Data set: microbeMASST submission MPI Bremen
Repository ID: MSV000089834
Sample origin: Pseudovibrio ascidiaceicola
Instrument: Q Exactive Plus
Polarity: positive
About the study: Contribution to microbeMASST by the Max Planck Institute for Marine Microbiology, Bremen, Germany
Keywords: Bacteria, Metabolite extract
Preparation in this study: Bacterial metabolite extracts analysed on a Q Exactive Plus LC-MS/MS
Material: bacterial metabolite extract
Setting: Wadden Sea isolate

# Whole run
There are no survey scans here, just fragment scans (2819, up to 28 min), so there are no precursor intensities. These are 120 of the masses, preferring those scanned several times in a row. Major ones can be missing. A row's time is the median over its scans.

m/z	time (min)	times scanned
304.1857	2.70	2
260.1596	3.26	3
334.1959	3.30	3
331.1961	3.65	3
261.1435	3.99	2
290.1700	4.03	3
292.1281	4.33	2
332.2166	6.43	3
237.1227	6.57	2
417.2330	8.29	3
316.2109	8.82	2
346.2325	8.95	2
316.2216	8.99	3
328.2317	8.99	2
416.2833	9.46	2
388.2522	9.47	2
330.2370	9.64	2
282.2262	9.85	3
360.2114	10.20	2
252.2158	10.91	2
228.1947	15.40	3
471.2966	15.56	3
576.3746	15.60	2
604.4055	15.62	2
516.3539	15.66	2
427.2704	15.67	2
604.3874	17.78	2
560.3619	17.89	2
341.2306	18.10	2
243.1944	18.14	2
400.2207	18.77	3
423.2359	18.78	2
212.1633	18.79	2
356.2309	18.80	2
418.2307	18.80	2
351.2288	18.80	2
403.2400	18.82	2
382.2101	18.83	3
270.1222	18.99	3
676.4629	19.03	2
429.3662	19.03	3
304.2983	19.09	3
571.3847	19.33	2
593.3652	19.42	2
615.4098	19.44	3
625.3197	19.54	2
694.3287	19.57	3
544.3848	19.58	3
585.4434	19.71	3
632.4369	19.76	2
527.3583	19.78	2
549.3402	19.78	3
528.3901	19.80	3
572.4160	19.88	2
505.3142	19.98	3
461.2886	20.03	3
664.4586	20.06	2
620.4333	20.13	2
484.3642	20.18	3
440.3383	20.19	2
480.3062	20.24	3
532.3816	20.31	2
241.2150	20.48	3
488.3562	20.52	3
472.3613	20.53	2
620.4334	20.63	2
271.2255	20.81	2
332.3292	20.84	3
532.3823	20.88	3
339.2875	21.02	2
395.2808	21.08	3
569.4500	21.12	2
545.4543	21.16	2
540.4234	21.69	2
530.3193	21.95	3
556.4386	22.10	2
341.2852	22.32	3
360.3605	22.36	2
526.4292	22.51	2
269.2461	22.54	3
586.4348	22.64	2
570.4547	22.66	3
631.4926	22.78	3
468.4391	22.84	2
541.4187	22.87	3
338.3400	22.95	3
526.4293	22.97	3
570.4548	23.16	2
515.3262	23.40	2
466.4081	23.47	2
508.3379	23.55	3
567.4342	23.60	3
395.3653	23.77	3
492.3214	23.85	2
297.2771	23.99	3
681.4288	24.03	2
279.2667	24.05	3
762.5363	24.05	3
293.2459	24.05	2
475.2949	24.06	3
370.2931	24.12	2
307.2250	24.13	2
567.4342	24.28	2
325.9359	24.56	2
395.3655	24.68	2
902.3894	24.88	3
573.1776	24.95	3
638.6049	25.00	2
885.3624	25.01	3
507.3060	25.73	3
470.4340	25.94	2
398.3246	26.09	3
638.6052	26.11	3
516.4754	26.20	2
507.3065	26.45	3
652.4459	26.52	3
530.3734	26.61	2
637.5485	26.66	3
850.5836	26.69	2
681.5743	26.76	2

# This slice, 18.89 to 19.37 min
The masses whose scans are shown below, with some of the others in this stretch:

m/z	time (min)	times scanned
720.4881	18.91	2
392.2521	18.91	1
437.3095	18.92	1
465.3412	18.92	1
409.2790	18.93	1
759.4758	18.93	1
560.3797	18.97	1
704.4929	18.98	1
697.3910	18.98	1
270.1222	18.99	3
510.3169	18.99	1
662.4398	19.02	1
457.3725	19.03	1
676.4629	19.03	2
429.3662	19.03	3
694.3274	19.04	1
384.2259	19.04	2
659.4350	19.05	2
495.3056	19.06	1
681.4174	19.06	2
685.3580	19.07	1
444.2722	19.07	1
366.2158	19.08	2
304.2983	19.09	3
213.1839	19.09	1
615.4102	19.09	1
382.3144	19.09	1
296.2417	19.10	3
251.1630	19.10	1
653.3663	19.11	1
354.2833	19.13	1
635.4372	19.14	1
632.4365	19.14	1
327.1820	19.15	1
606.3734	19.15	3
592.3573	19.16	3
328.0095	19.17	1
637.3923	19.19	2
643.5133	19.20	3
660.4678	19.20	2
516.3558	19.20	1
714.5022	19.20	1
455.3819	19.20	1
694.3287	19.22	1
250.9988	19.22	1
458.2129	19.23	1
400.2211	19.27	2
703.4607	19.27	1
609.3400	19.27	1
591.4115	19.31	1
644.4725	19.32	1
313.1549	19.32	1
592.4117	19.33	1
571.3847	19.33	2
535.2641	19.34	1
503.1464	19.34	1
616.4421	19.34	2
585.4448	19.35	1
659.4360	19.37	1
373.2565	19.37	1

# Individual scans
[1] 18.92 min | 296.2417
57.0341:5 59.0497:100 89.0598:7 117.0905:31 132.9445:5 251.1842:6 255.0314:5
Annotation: Likely formula C14H30O5 ([M+NH4]+, ion C14H34NO5+).
Candidates for C14H30O5 [M+NH4]+, with the chance of each:
0.27 CCOCC(C)OCC(C)OCC(C)OCC(C)O
0.08 2-[2-[2-(2-ethoxypropoxy)propoxy]propoxy]propan-1-ol, CCOC(C)COC(C)COC(C)COC(C)CO
0.03 CCOCCCOCCCOCCCOCCCO (in silico)
0.62 other
Peaks:
251.1842 = C12H27O5+ (loss of C2H7N)
117.0905 = C6H13O2+
89.0598 = C4H9O2+
59.0497 = C3H7O+
57.0341 = C3H5O+

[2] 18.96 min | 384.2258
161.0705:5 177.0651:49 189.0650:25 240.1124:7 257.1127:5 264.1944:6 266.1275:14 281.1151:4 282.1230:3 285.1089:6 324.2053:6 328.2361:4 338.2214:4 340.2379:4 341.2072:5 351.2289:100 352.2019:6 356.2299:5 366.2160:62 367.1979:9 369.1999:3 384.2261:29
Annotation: Best ion formula, uncertain: C22H30N3O3+.
Peaks:
384.2261 = precursor
366.2160 = C22H28N3O2+ (loss of H2O)
352.2019 = C21H26N3O2+ (loss of CH4O)
340.2379 = C21H30N3O+ (loss of CO2)
324.2053 = C20H26N3O+ (loss of C2H4O2)
266.1275 = C16H16N3O+
264.1944 = C16H26NO2+
240.1124 = C14H14N3O+
189.0650 = C10H9N2O2+
177.0651 = C9H9N2O2+
161.0705 = C9H9N2O+

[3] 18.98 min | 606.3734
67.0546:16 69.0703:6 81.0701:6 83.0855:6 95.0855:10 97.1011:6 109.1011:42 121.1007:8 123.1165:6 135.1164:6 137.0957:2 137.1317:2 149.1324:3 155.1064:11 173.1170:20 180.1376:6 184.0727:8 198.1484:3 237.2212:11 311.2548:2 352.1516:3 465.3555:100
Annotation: The ion is C30H57NO9P+.
Peaks:
465.3555 = C28H49O5+
237.2212 = C16H29O+
184.0727 = C5H15NO4P+
180.1376 = C11H18NO+
173.1170 = C9H17O3+
155.1064 = C9H15O2+
135.1164 = C10H15+
123.1165 = C9H15+
121.1007 = C9H13+
109.1011 = C8H13+
97.1011 = C7H13+
95.0855 = C7H11+
83.0855 = C6H11+
81.0701 = C6H9+
69.0703 = C5H9+
67.0546 = C5H7+

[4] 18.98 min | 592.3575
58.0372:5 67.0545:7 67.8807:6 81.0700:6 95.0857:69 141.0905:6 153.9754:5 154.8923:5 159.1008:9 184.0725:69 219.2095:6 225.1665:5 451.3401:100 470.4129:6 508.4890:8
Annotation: The ion is C29H55NO9P+. Class: Glycerophospholipids.
Peaks:
451.3401 = C27H47O5+
219.2095 = C16H27+
184.0725 = C5H15NO4P+
159.1008 = C8H15O3+
141.0905 = C8H13O2+
95.0857 = C7H11+
81.0700 = C6H9+
67.0545 = C5H7+

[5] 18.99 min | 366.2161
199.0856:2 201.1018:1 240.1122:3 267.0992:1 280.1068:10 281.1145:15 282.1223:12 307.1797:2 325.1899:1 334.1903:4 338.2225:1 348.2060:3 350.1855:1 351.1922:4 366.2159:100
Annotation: The ion is C22H28N3O2+.
Peaks:
366.2159 = precursor
351.1922 = C21H25N3O2+•
350.1855 = C21H24N3O2+ (loss of CH4)
348.2060 = C22H26N3O+ (loss of H2O)
338.2225 = C21H28N3O+ (loss of CO)
334.1903 = C21H24N3O+ (loss of CH4O)
325.1899 = C20H25N2O2+ (loss of C2H3N)
307.1797 = C20H23N2O+ (loss of C2H5NO)
282.1223 = C16H16N3O2+ (loss of C6H12)
281.1145 = C16H15N3O2+•
280.1068 = C16H14N3O2+ (loss of C6H14)
240.1122 = C14H14N3O+
201.1018 = C12H13N2O+
199.0856 = C12H11N2O+

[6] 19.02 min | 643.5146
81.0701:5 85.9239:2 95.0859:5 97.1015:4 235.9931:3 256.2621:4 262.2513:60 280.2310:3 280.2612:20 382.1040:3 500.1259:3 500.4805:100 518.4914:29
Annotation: Tentatively CCCCCCCCCC=CCCC=CC(O)C(COP(=O)(O)CCN)NC(=O)CCCCCCCCCCCCCCC or a related isomer (C36H71N2O5P, [M+H]+).
Peaks:
518.4914 = C34H64NO2+
500.4805 = C34H62NO+
262.2513 = C18H32N+
256.2621 = C16H34NO+
95.0859 = C7H11+
81.0701 = C6H9+

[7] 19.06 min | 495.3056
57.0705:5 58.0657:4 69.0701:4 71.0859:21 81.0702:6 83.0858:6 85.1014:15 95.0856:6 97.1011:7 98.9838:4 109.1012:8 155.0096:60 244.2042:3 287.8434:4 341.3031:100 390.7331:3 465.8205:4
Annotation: The ion is C24H48O8P+.
Peaks:
341.3031 = C21H41O3+
155.0096 = C3H8O5P+
109.1012 = C8H13+
98.9838 = H4O4P+
97.1011 = C7H13+
95.0856 = C7H11+
85.1014 = C6H13+
83.0858 = C6H11+
81.0702 = C6H9+
71.0859 = C5H11+
57.0705 = C4H9+

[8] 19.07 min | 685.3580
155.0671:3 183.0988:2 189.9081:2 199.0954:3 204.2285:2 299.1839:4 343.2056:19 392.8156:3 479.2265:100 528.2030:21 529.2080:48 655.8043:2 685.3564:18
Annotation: Tentative formulas, best first: C35H57O11S+, score 0.16.

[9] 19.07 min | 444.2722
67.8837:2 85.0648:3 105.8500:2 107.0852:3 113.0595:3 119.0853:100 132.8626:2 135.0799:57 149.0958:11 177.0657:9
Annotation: Tentative formulas, best first: C26H38NO5+, score 0.86. If C26H38NO5+: assigned ions: 149.0958 C10H13O+, 135.0799 C9H11O+, 119.0853 C9H11+.

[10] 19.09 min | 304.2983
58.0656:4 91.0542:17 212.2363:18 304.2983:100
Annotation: [M]+ of C21H38N; probably Benzododecinium, CCCCCCCCCCCC[N+](C)(C)Cc1ccccc1 or a near isomer.
Peaks:
304.2983 = precursor
212.2363 = C14H30N+ (loss of C7H8)
91.0542 = C7H7+
58.0656 = C3H8N+

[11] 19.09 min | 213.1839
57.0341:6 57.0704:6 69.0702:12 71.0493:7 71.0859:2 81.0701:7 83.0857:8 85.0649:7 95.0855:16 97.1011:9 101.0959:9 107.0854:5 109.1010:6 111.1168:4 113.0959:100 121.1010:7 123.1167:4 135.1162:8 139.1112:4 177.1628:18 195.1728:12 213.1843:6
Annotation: Likely formula C13H24O2 ([M+H]+, ion C13H25O2+).
Peaks:
213.1843 = precursor
177.1628 = C13H21+ (loss of 2 H2O)
135.1162 = C10H15+
123.1167 = C9H15+ (loss of C4H10O2)
113.0959 = C7H13O+
111.1168 = C8H15+
109.1010 = C8H13+
107.0854 = C8H11+
101.0959 = C6H13O+
97.1011 = C7H13+
95.0855 = C7H11+
85.0649 = C5H9O+
83.0857 = C6H11+
81.0701 = C6H9+
71.0493 = C4H7O+
69.0702 = C5H9+
57.0704 = C4H9+
57.0341 = C3H5O+

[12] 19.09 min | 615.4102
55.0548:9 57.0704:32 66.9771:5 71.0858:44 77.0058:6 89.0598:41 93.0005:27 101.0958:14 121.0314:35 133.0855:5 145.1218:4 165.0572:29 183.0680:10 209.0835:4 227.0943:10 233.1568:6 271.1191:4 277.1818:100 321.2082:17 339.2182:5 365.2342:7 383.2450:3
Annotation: Best ion formula, uncertain: C30H63O10S+. Another ion of the same compound would help confirm this.
Peaks:
365.2342 = C18H37O5S+
339.2182 = C16H35O5S+
321.2082 = C16H33O4S+
277.1818 = C14H29O3S+
233.1568 = C12H25O2S+
227.0943 = C8H19O5S+
209.0835 = C8H17O4S+
183.0680 = C6H15O4S+
165.0572 = C6H13O3S+
133.0855 = C6H13O3+
121.0314 = C4H9O2S+
101.0958 = C6H13O+
93.0005 = C2H5O2S+
89.0598 = C4H9O2+
77.0058 = C2H5OS+
71.0858 = C5H11+
57.0704 = C4H9+
55.0548 = C4H7+

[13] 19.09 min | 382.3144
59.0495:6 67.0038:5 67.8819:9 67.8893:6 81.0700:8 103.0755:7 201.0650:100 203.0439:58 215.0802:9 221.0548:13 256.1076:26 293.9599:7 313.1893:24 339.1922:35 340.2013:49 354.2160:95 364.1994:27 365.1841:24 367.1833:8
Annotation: Low-mass fragments fit 103.0755 C5H11O2+, 81.0700 C6H9+, 59.0495 C3H7O+.

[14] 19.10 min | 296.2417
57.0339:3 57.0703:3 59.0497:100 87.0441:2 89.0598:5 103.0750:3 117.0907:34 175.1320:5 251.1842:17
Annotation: Likely formula C14H30O5 ([M+NH4]+, ion C14H34NO5+).
Candidates for C14H30O5 [M+NH4]+, with the chance of each:
0.27 CCOCC(C)OCC(C)OCC(C)OCC(C)O
0.08 2-[2-[2-(2-ethoxypropoxy)propoxy]propoxy]propan-1-ol, CCOC(C)COC(C)COC(C)COC(C)CO
0.03 CCOCCCOCCCOCCCOCCCO (in silico)
0.62 other
Peaks:
251.1842 = C12H27O5+ (loss of C2H7N)
117.0907 = C6H13O2+
89.0598 = C4H9O2+
59.0497 = C3H7O+

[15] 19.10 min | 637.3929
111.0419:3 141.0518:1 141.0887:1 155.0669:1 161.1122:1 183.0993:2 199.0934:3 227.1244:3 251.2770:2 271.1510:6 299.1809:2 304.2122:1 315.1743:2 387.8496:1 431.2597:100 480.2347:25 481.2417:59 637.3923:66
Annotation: Likely formula C30H62O10S ([M+Na]+, ion C30H62NaO10S+). Another ion of the same compound would help confirm this.
Peaks:
637.3923 = precursor
481.2417 = C20H42NaO9S+
431.2597 = C20H40NaO8+

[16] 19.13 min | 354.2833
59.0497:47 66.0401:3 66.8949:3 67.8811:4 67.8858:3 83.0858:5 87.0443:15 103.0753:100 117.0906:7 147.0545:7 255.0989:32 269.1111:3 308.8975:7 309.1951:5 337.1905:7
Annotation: Best ion formula, uncertain: C17H40NO6+.
Peaks:
117.0906 = C6H13O2+
103.0753 = C5H11O2+
87.0443 = C4H7O2+
83.0858 = C6H11+
59.0497 = C3H7O+

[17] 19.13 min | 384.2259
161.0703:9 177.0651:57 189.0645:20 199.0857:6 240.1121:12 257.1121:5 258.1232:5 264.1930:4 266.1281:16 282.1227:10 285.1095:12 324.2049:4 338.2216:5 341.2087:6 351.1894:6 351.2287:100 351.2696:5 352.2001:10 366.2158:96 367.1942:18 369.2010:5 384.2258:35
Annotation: Best ion formula, uncertain: C22H30N3O3+.
Peaks:
384.2258 = precursor
366.2158 = C22H28N3O2+ (loss of H2O)
352.2001 = C21H26N3O2+ (loss of CH4O)
338.2216 = C21H28N3O+ (loss of CH2O2)
285.1095 = C15H15N3O3+•
282.1227 = C16H16N3O2+
266.1281 = C16H16N3O+
258.1232 = C14H16N3O2+
240.1121 = C14H14N3O+
199.0857 = C12H11N2O+
189.0645 = C10H9N2O2+
177.0651 = C9H9N2O2+
161.0703 = C9H9N2O+

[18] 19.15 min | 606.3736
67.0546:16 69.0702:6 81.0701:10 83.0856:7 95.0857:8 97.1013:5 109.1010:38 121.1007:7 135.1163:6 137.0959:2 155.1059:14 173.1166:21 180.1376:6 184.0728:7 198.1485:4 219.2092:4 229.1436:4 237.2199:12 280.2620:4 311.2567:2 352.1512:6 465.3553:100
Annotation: The ion is C30H57NO9P+. Class: Glycerophospholipids.
Peaks:
465.3553 = C28H49O5+
352.1512 = C14H27NO7P+
237.2199 = C16H29O+
184.0728 = C5H15NO4P+
180.1376 = C11H18NO+
173.1166 = C9H17O3+
155.1059 = C9H15O2+
135.1163 = C10H15+
121.1007 = C9H13+
109.1010 = C8H13+
97.1013 = C7H13+
95.0857 = C7H11+
83.0856 = C6H11+
81.0701 = C6H9+
69.0702 = C5H9+
67.0546 = C5H7+

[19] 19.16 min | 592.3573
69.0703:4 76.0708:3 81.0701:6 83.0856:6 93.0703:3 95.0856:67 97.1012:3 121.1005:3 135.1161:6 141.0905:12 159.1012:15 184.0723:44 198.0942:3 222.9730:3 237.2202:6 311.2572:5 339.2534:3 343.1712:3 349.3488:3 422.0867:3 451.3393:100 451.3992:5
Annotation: The ion is C29H55NO9P+. Class: Glycerophospholipids.
Peaks:
451.3393 = C27H47O5+
311.2572 = C19H35O3+
237.2202 = C16H29O+
184.0723 = C5H15NO4P+
159.1012 = C8H15O3+
141.0905 = C8H13O2+
135.1161 = C10H15+
95.0856 = C7H11+
83.0856 = C6H11+
81.0701 = C6H9+

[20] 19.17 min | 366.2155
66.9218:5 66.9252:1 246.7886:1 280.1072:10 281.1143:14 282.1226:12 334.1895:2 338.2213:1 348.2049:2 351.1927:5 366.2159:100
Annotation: The ion is C22H28N3O2+.
Peaks:
366.2159 = precursor
351.1927 = C21H25N3O2+•
348.2049 = C22H26N3O+ (loss of H2O)
338.2213 = C21H28N3O+ (loss of CO)
334.1895 = C21H24N3O+ (loss of CH4O)
282.1226 = C16H16N3O2+ (loss of C6H12)
281.1143 = C16H15N3O2+•
280.1072 = C16H14N3O2+ (loss of C6H14)

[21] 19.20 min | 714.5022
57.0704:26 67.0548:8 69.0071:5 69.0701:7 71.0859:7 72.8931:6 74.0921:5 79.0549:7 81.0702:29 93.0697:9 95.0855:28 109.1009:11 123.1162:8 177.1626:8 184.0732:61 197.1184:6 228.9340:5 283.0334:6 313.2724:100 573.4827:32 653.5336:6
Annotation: The ion is C39H73NO8P+.
Peaks:
313.2724 = C19H37O3+
184.0732 = C5H15NO4P+
177.1626 = C13H21+
123.1162 = C9H15+
109.1009 = C8H13+
95.0855 = C7H11+
93.0697 = C7H9+
81.0702 = C6H9+
79.0549 = C6H7+
71.0859 = C5H11+
69.0701 = C5H9+
67.0548 = C5H7+
57.0704 = C4H9+

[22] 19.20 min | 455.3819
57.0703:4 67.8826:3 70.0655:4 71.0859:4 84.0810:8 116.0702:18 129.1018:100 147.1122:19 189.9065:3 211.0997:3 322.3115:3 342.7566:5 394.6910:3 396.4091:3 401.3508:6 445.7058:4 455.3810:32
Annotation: Likely formula C26H50N2O4 ([M+H]+, ion C26H51N2O4+).
Peaks:
455.3810 = precursor
401.3508 = C26H45N2O+ (loss of 3 H2O)
147.1122 = C6H15N2O2+
129.1018 = C6H13N2O+
116.0702 = C5H10NO2+
84.0810 = C5H10N+
71.0859 = C5H11+

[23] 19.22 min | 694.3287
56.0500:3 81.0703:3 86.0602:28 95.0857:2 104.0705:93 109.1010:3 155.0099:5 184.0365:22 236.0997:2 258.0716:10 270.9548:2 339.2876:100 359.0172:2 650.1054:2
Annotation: Low-mass fragments fit 104.0705 C4H10NO2+, 86.0602 C4H8NO+.

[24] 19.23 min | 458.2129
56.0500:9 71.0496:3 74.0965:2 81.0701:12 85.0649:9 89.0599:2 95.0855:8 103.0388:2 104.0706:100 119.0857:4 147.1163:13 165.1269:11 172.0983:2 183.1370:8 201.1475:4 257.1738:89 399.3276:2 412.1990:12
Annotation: Tentative formulas, best first: C23H33NNaO7+, score 0.56. The first would be C23H33NO7 as [M+Na]+. If C23H33NNaO7+: assigned ions: 257.1738 C14H25O4+, 183.1370 C11H19O2+, 165.1269 C11H17O+, 147.1163 C11H15+, 119.0857 C9H11+, 104.0706 C4H10NO2+, 95.0855 C7H11+, 85.0649 C5H9O+, 81.0701 C6H9+, 56.0500 C3H6N+.

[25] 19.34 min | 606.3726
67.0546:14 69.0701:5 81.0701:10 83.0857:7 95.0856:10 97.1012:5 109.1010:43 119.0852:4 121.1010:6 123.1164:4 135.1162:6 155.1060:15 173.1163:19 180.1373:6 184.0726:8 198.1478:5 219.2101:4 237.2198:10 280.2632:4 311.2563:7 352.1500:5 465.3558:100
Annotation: The ion is C30H57NO9P+.
Peaks:
465.3558 = C28H49O5+
352.1500 = C14H27NO7P+
311.2563 = C19H35O3+
237.2198 = C16H29O+
219.2101 = C16H27+
198.1478 = C11H20NO2+
184.0726 = C5H15NO4P+
180.1373 = C11H18NO+
173.1163 = C9H17O3+
155.1060 = C9H15O2+
135.1162 = C10H15+
123.1164 = C9H15+
121.1010 = C9H13+
109.1010 = C8H13+
97.1012 = C7H13+
95.0856 = C7H11+
83.0857 = C6H11+
81.0701 = C6H9+
69.0701 = C5H9+
67.0546 = C5H7+

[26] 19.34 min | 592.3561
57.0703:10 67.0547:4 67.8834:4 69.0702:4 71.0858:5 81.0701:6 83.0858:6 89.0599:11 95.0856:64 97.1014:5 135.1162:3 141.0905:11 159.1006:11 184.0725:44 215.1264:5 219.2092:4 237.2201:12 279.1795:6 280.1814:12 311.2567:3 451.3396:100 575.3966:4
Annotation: The ion is C29H55NO9P+. Class: Glycerophospholipids.
Peaks:
451.3396 = C27H47O5+
279.1795 = C13H27O6+
237.2201 = C16H29O+
215.1264 = C11H19O4+
184.0725 = C5H15NO4P+
159.1006 = C8H15O3+
141.0905 = C8H13O2+
97.1014 = C7H13+
95.0856 = C7H11+
89.0599 = C4H9O2+
83.0858 = C6H11+
81.0701 = C6H9+
71.0858 = C5H11+
57.0703 = C4H9+

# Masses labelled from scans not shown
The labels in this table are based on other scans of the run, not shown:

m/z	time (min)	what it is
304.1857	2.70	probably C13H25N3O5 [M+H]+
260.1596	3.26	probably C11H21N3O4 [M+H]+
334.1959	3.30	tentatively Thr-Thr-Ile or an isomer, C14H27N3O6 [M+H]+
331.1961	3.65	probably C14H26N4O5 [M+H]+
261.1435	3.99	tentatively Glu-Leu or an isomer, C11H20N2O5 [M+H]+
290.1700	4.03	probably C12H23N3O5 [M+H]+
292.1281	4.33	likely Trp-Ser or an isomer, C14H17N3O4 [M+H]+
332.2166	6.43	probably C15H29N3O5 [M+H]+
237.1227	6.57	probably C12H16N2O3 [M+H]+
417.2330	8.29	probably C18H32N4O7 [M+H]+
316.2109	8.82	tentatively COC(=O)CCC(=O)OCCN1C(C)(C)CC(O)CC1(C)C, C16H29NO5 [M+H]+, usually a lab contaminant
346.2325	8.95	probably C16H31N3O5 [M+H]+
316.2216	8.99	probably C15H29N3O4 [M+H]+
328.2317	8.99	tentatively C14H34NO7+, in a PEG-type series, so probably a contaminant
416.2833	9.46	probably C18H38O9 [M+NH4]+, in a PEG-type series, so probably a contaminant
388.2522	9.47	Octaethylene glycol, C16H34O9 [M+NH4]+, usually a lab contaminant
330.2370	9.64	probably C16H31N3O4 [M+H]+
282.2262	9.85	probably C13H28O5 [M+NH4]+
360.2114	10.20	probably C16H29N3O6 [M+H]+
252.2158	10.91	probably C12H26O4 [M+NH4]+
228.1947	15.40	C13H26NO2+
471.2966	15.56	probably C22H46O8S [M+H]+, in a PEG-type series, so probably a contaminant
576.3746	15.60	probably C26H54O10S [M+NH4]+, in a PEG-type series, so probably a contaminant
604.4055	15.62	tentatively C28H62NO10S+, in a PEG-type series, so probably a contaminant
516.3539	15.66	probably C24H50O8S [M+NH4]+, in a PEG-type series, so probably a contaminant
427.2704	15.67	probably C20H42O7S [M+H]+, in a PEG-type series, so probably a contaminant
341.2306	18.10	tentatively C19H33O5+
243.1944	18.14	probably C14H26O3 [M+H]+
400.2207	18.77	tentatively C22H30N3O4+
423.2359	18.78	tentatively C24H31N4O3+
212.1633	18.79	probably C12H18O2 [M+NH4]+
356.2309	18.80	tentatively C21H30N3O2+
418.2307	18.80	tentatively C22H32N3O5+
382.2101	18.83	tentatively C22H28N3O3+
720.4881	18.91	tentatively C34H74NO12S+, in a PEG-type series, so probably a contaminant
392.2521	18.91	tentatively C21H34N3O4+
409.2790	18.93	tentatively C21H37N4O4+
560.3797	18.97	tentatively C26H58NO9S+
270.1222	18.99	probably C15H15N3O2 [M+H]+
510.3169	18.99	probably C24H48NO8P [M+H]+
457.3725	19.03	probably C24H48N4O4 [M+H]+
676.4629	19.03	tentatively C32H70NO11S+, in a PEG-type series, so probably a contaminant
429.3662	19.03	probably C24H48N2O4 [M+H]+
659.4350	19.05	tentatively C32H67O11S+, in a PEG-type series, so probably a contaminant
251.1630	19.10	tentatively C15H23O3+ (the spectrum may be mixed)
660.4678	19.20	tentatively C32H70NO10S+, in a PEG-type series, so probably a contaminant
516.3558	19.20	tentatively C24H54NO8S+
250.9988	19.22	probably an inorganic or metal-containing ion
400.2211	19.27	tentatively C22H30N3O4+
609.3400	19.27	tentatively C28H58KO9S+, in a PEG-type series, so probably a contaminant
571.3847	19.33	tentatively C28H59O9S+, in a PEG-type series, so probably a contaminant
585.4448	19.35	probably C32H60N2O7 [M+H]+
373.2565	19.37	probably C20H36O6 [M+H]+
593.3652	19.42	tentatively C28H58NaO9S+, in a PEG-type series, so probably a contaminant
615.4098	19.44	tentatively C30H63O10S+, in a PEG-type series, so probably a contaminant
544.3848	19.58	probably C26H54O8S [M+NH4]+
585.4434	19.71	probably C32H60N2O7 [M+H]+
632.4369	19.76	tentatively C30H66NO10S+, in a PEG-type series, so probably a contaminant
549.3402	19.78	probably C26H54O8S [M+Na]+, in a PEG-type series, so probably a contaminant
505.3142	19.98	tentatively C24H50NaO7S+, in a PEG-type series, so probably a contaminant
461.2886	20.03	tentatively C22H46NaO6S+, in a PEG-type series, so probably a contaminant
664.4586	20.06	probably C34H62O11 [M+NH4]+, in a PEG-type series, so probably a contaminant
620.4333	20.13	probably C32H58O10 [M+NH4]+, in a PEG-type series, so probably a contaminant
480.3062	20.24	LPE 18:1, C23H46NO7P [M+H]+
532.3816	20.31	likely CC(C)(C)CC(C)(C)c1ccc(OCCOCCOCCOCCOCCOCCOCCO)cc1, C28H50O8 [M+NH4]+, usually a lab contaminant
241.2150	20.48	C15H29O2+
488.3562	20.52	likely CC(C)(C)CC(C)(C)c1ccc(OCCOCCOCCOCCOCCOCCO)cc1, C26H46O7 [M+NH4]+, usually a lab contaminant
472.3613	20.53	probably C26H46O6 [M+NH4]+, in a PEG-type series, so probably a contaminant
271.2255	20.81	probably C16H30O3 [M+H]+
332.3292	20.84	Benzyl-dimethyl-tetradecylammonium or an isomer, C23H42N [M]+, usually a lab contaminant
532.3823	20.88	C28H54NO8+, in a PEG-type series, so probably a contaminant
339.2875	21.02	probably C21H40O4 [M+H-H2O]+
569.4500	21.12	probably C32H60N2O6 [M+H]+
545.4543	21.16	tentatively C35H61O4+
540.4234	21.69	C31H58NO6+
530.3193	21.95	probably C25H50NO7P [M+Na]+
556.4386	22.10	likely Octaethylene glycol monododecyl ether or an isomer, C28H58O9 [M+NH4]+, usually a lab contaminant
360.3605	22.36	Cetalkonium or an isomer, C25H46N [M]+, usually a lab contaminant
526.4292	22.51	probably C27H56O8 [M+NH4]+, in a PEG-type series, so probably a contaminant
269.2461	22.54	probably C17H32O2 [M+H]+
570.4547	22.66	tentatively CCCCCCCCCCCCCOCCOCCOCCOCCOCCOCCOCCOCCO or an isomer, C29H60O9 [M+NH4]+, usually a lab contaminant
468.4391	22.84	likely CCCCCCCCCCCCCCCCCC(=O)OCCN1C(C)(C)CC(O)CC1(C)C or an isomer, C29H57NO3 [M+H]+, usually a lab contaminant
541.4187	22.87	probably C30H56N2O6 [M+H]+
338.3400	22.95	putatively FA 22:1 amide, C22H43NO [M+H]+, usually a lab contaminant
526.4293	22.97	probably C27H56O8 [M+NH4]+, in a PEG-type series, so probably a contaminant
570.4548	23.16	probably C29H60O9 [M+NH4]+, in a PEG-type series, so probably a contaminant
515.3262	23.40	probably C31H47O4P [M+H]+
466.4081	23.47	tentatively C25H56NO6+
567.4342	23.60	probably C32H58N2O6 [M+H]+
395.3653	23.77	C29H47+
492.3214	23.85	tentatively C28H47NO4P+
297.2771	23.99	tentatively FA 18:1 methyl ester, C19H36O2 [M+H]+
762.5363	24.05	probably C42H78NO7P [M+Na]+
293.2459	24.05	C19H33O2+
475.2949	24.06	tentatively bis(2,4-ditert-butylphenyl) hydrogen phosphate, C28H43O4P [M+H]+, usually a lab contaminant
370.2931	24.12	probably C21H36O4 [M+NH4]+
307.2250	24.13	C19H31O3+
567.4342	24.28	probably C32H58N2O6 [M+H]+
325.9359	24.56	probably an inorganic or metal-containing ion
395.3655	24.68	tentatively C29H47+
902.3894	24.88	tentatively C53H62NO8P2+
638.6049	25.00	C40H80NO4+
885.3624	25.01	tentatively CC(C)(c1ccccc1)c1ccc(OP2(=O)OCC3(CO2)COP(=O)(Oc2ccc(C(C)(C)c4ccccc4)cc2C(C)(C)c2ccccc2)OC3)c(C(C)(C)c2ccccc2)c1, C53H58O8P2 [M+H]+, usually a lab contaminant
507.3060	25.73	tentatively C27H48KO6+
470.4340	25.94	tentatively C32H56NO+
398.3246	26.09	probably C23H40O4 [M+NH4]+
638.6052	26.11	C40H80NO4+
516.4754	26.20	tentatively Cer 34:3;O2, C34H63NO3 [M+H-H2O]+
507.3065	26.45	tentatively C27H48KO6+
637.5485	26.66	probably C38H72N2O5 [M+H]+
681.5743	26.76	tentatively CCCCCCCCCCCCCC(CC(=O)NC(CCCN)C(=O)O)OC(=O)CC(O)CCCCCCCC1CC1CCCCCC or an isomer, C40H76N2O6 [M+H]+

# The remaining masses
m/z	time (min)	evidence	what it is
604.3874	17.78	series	probably a PEG-type polymer or detergent, one of a series 44.026 Da apart in neutral mass
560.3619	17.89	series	probably a PEG-type polymer or detergent, one of a series 44.026 Da apart in neutral mass
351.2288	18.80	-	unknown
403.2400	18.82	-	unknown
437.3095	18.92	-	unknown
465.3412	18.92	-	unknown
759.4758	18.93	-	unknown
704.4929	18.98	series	probably a PEG-type polymer or detergent, one of a series 44.026 Da apart in neutral mass
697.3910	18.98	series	probably a PEG-type polymer or detergent, one of a series 44.026 Da apart in neutral mass
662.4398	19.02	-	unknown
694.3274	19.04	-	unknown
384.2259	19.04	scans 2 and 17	tentatively C22H30N3O3+
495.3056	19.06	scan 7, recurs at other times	C24H48O8P+ (perhaps background, or a peak's tail)
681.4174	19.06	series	probably a PEG-type polymer or detergent, one of a series 44.026 Da apart in neutral mass
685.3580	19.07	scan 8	unknown
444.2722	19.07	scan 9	unknown
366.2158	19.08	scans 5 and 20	C22H28N3O2+
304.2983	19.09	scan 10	likely Benzododecinium or an isomer, C21H38N [M]+, usually a lab contaminant
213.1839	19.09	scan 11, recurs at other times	probably C13H24O2 [M+H]+ (perhaps background, or a peak's tail)
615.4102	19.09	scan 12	tentatively C30H63O10S+, in a PEG-type series, so probably a contaminant
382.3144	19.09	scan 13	unknown
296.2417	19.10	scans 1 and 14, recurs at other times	probably C14H30O5 [M+NH4]+ (perhaps background, or a peak's tail)
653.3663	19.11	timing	probably [M+K]+ of the molecule that gives 637.3923 (C30H62O10S), in a PEG-type series, so probably a contaminant
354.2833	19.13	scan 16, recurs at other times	tentatively C17H40NO6+ (perhaps background, or a peak's tail)
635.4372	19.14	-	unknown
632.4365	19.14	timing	probably [M+NH4]+ of the molecule that gives 637.3923 (C30H62O10S), in a PEG-type series, so probably a contaminant
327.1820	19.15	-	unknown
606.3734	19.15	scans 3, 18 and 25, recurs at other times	C30H57NO9P+ (perhaps background, or a peak's tail)
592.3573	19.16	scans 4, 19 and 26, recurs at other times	C29H55NO9P+ (perhaps background, or a peak's tail)
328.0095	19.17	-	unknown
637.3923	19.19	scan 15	probably C30H62O10S [M+Na]+, in a PEG-type series, so probably a contaminant
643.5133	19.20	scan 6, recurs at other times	tentatively CCCCCCCCCC=CCCC=CC(O)C(COP(=O)(O)CCN)NC(=O)CCCCCCCCCCCCCCC or an isomer, C36H71N2O5P [M+H]+ (perhaps background, or a peak's tail)
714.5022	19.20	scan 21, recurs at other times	C39H73NO8P+ (perhaps background, or a peak's tail)
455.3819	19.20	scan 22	probably C26H50N2O4 [M+H]+
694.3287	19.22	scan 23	unknown
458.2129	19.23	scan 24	unknown
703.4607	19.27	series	probably a PEG-type polymer or detergent, one of a series 44.026 Da apart in neutral mass
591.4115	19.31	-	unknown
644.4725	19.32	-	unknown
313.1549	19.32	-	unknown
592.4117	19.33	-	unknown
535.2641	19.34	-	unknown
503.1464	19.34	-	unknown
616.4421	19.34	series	probably a PEG-type polymer or detergent, one of a series 44.026 Da apart in neutral mass
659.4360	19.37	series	probably a PEG-type polymer or detergent, one of a series 44.026 Da apart in neutral mass
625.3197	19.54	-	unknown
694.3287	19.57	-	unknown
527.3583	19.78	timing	probably [M+H]+ of the molecule that gives 549.3402 (C26H54O8S), in a PEG-type series, so probably a contaminant
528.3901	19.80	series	probably a PEG-type polymer or detergent, one of a series 44.026 Da apart in neutral mass
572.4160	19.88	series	probably a PEG-type polymer or detergent, one of a series 44.026 Da apart in neutral mass
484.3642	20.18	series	probably a PEG-type polymer or detergent, one of a series 44.026 Da apart in neutral mass
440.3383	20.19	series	probably a PEG-type polymer or detergent, one of a series 44.026 Da apart in neutral mass
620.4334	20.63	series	probably a PEG-type polymer or detergent, one of a series 44.026 Da apart in neutral mass
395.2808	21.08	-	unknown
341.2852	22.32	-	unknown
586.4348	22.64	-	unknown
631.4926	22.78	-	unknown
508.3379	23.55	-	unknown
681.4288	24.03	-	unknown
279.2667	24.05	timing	probably [M+H-H2O]+ of the molecule that gives 297.2771 (tentatively FA 18:1 methyl ester)
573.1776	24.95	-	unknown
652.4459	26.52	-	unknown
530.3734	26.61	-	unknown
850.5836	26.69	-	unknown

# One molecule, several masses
- At 19.19 min, 3 masses probably come from one molecule, C30H62O10S, in a PEG-type series, so probably a contaminant: 637.3923 [M+Na]+, 632.4365 [M+NH4]+ and 653.3663 [M+K]+.
- At 19.78 min, 2 masses probably come from one molecule, C26H54O8S, in a PEG-type series, so probably a contaminant: 549.3402 [M+Na]+ and 527.3583 [M+H]+.
- At 23.99 min, 2 masses probably come from one molecule, tentatively FA 18:1 methyl ester (C19H36O2): 297.2771 [M+H]+ and 279.2667 [M+H-H2O]+.